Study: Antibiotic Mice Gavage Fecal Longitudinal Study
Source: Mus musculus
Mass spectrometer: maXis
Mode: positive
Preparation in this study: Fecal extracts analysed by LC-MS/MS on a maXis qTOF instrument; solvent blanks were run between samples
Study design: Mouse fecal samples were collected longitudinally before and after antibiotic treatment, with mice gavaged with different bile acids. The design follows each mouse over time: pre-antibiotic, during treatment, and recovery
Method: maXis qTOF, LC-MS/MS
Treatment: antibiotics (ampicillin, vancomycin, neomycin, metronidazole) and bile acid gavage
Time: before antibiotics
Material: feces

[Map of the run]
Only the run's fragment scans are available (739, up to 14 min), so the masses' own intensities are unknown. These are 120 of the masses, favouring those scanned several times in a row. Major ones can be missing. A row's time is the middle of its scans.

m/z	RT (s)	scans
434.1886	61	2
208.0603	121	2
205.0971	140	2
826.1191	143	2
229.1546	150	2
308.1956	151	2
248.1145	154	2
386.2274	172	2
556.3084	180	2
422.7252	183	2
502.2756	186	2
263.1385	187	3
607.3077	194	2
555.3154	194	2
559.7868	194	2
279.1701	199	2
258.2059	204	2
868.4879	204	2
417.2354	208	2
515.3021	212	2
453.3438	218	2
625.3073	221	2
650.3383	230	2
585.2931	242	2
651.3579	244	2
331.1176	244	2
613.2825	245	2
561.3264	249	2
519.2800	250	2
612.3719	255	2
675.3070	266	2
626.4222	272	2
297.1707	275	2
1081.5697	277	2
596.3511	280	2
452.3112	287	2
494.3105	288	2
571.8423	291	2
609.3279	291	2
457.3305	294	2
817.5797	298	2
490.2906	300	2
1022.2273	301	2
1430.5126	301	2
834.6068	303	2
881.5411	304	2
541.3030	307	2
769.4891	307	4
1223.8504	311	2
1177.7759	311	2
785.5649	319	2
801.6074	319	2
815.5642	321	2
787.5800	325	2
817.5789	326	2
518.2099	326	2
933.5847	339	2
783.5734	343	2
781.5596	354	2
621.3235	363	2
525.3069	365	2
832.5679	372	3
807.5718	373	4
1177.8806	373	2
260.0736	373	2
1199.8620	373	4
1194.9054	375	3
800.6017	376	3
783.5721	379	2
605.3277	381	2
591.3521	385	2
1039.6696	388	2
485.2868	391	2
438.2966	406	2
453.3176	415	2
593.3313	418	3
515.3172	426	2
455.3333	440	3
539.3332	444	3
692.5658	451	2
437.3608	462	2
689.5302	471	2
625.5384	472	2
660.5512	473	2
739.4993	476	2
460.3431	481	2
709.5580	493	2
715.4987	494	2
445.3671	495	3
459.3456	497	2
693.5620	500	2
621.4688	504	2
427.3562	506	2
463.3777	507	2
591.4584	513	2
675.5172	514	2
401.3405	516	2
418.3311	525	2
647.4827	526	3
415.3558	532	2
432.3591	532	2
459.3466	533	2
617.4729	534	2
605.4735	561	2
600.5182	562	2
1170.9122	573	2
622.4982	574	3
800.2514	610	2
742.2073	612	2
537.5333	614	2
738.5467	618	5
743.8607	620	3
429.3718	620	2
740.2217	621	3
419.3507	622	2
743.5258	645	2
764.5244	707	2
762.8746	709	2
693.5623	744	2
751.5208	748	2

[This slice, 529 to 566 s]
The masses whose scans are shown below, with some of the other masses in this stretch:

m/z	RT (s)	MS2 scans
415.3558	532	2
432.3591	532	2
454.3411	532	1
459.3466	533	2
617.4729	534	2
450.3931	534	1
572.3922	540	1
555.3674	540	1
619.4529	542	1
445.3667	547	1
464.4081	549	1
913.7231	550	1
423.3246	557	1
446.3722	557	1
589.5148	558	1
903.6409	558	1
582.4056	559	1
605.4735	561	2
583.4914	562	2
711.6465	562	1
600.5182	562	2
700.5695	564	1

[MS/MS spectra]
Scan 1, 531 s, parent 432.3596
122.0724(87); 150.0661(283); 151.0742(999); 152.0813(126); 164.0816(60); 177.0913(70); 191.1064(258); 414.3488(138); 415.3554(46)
Mass differences fit H2O to 414.3488. Small ions: 152.0813 C7H10N3O+. No confident formula. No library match.

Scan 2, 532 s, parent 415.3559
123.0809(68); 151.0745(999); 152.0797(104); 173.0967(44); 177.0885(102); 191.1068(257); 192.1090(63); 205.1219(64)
Best ion formula, uncertain: C28H47O2+. Class: Prenol lipids.
Fragment ions:
m/z 123.0809 C8H11O+
m/z 151.0745 C9H11O2+
m/z 173.0967 C12H13O+
m/z 191.1068 C12H15O2+
m/z 205.1219 C13H17O2+
Possible structures for C28H46O2 [M+H]+ (probability):
CC(C)=CCCC(C)CCCC(C)CCCC1(C)CCc2cc(O)c(C)c(C)c2O1: 0.15
CC(C)=CCCC(C)CCCC(C)CCCC1(C)CCc2c(C)c(O)cc(C)c2O1: 0.13
none of these: 0.72

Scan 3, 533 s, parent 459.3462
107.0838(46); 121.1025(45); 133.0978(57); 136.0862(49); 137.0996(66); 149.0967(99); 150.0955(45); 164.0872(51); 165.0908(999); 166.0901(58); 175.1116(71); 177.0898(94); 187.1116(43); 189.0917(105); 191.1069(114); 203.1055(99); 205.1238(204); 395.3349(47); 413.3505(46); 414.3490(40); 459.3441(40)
Best ion formula, uncertain: C29H47O4+. A better scan would help confirm this.
Fragment ions:
m/z 149.0967 C10H13O+
m/z 165.0908 C10H13O2+
m/z 175.1116 C12H15O+
m/z 187.1116 C13H15O+
m/z 189.0917 C12H13O2+
m/z 191.1069 C12H15O2+
m/z 203.1055 C13H15O2+
m/z 459.3441 precursor

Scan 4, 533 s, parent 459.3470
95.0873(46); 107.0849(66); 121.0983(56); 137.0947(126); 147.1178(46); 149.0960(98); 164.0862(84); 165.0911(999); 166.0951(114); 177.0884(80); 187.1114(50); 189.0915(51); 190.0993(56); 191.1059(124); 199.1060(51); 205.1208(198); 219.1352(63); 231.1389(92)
Best ion formula, uncertain: C29H47O4+. Class: Prenol lipids.
Fragment ions:
m/z 107.0849 C8H11+
m/z 149.0960 C10H13O+
m/z 165.0911 C10H13O2+
m/z 187.1114 C13H15O+
m/z 189.0915 C12H13O2+
m/z 191.1059 C12H15O2+
m/z 231.1389 C15H19O2+

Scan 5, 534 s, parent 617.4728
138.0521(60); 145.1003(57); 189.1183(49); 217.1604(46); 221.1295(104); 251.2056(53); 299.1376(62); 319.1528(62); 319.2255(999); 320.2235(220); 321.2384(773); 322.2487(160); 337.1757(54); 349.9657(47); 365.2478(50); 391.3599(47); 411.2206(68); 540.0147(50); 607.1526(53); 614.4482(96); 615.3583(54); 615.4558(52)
Ion C36H66NaO6+, likely [M+Na]+ of C36H66O6; structure open.
Fragment ions:
m/z 145.1003 C11H13+
m/z 321.2384 C18H34NaO3+

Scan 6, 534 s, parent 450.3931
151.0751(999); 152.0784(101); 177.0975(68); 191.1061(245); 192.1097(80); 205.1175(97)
The ion is C28H52NO3+. Class: Prenol lipids.
Fragment ions:
m/z 151.0751 C9H11O2+
m/z 191.1061 C12H15O2+

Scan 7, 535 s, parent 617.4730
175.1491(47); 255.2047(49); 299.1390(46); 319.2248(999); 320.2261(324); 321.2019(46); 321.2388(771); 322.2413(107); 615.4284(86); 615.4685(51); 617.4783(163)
Ion C36H66NaO6+, likely [M+Na]+ of C36H66O6; structure open.
Fragment ions:
m/z 319.2248 C18H32NaO3+
m/z 321.2019 C17H30NaO4+
m/z 321.2388 C18H34NaO3+
m/z 617.4783 precursor

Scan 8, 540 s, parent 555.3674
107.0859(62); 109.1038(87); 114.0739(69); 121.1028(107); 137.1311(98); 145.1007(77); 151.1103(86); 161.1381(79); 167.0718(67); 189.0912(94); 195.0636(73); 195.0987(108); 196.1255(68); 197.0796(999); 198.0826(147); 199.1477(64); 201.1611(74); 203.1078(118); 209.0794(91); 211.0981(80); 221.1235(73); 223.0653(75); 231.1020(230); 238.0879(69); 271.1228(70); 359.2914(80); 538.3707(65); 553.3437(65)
Small ions: 145.1007 C11H13+, 107.0859 C8H11+. No confident formula. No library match.

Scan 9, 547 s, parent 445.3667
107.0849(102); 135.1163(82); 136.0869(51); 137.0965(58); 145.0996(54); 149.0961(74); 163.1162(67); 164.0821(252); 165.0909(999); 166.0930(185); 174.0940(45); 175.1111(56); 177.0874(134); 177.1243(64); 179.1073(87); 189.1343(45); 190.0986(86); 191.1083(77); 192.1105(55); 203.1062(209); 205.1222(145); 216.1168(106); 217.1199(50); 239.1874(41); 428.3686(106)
Ion C29H49O3+, likely [M+H]+ of C29H48O3; structure open. Class: Prenol lipids.
Fragment ions:
m/z 107.0849 C8H11+
m/z 135.1163 C10H15+
m/z 137.0965 C9H13O+
m/z 149.0961 C10H13O+
m/z 164.0821 C10H12O2+•
m/z 165.0909 C10H13O2+
m/z 175.1111 C12H15O+
m/z 179.1073 C11H15O2+
m/z 203.1062 C13H15O2+
m/z 205.1222 C13H17O2+

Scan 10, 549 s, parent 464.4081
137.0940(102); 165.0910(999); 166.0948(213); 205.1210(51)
Ranked ion formulas (unconfirmed): C29H54NO3+, score 0.40. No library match.

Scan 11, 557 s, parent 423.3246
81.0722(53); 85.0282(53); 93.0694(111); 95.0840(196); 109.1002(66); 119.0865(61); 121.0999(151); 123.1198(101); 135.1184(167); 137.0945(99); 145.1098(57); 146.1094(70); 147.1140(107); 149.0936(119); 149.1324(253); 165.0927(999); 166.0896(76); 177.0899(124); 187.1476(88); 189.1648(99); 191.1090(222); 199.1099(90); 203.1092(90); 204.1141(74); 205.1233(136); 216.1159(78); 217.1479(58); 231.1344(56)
Best ion formula, uncertain: C29H43O2+. This ion alone may not settle the call. Much of the strong signal is not assigned to this ion.

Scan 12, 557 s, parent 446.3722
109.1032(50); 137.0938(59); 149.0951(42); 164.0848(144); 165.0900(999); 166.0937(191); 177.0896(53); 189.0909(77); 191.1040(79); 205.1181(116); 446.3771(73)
Ranked ion formulas (unconfirmed): C27H48N3O2+, score 0.71; C25H53NO3P+, score 0.08. Top candidate: [M+H]+ of C27H47N3O2. Under C27H48N3O2+: assigned ions: 189.0909 C12H13O2+, 165.0900 C10H13O2+, 149.0951 C10H13O+. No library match.

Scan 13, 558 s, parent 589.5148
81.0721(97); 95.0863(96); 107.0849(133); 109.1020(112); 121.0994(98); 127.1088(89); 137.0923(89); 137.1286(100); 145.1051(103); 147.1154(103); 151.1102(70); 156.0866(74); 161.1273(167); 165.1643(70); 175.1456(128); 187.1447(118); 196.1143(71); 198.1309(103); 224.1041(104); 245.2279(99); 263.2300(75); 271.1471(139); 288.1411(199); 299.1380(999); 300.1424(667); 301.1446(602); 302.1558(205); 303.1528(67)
Best ion formula, uncertain: C38H69O4+. A better scan would help confirm this. Much of the strong signal is not assigned to this ion.

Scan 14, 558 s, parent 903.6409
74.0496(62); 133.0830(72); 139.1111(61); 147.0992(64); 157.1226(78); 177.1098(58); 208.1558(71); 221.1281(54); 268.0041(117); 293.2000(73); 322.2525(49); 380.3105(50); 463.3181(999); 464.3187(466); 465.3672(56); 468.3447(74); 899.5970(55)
Best ion formula, uncertain: C58H88NaO6+. This ion alone may not settle the call.
Fragment ions:
m/z 139.1111 C9H15O+
m/z 157.1226 C9H17O2+

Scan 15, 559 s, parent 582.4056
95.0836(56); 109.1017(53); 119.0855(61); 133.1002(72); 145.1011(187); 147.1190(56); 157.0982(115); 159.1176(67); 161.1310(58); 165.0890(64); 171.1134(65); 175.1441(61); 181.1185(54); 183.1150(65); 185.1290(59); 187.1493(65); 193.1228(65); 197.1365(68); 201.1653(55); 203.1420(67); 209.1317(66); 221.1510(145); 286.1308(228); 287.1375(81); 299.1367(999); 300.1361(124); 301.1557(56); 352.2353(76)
Small ions: 145.1011 C11H13+, 119.0855 C9H11+, 109.1017 C8H13+. No confident formula. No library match.

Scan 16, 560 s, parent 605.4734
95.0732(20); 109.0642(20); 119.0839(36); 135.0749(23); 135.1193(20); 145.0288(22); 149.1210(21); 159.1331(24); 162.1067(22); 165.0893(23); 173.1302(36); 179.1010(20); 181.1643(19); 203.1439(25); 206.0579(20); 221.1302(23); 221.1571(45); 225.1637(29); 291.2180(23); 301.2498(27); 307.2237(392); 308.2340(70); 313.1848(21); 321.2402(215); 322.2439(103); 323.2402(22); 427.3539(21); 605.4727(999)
Best ion formula, uncertain: C35H66NaO6+. A better scan would help confirm this.
Fragment ions:
m/z 109.0642 C7H9O+
m/z 145.0288 C9H5O2+
m/z 165.0893 C8H14NaO2+
m/z 203.1439 C14H19O+
m/z 225.1637 C17H21+
m/z 301.2498 C19H34NaO+
m/z 307.2237 C17H32NaO3+
m/z 308.2340 C19H32O3+•
m/z 321.2402 C18H34NaO3+
m/z 427.3539 C27H48NaO2+
m/z 605.4727 precursor

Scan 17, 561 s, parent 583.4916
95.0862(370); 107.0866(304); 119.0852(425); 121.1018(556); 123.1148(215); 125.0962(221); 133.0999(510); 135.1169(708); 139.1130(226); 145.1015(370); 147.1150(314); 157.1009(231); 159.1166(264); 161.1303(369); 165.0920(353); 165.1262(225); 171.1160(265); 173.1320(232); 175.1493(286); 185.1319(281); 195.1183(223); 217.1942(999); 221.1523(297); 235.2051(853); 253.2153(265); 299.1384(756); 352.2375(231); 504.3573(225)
Best ion formula, uncertain: C35H67O6+. This ion alone may not settle the call.
Fragment ions:
m/z 95.0862 C7H11+
m/z 119.0852 C9H11+
m/z 121.1018 C9H13+
m/z 125.0962 C8H13O+
m/z 135.1169 C10H15+
m/z 145.1015 C11H13+
m/z 157.1009 C12H13+
m/z 159.1166 C12H15+
m/z 171.1160 C13H15+
m/z 173.1320 C13H17+
m/z 185.1319 C14H17+
m/z 217.1942 C16H25+
m/z 235.2051 C16H27O+
m/z 253.2153 C16H29O2+

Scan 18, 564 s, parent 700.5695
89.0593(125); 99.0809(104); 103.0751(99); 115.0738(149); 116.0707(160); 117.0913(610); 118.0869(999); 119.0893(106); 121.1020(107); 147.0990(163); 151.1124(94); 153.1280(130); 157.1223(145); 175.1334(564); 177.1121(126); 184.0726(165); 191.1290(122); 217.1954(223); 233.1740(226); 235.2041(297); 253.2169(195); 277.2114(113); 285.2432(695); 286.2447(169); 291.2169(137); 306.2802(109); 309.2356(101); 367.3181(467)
Best ion formula, uncertain: C40H78NO8+.
Fragment ions:
m/z 99.0809 C6H11O+
m/z 103.0751 C5H11O2+
m/z 116.0707 C5H10NO2+
m/z 117.0913 C6H13O2+
m/z 118.0869 C5H12NO2+
m/z 121.1020 C9H13+
m/z 151.1124 C10H15O+
m/z 153.1280 C10H17O+
m/z 157.1223 C9H17O2+
m/z 175.1334 C9H19O3+
m/z 217.1954 C16H25+
m/z 233.1740 C12H25O4+
m/z 253.2169 C16H29O2+
m/z 285.2432 C17H33O3+
m/z 291.2169 C15H31O5+
m/z 306.2802 C20H36NO+

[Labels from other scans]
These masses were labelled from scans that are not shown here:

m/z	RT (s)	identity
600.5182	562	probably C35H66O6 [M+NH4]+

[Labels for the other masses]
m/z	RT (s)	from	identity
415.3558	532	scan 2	tentatively C28H47O2+
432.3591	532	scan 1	unknown
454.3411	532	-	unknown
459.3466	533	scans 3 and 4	tentatively C29H47O4+
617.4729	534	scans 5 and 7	probably C36H66O6 [M+Na]+
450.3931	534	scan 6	C28H52NO3+
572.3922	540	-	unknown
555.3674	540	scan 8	unknown
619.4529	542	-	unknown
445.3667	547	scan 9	probably C29H48O3 [M+H]+
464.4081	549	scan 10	unknown
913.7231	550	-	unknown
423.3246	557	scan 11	tentatively C29H43O2+ (the spectrum may be mixed)
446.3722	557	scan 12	unknown
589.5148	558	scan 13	tentatively C38H69O4+ (the spectrum may be mixed)
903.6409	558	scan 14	tentatively C58H88NaO6+
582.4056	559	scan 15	unknown
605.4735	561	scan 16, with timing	probably [M+Na]+ of the molecule that gives 600.5182 (C35H66O6)
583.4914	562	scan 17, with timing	probably [M+H]+ of the molecule that gives 600.5182 (C35H66O6)
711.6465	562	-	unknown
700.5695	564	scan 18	tentatively C40H78NO8+

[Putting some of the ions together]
- At 562 s, 3 masses probably come from one molecule, C35H66O6: 600.5182 [M+NH4]+, 583.4914 [M+H]+ and 605.4735 [M+Na]+.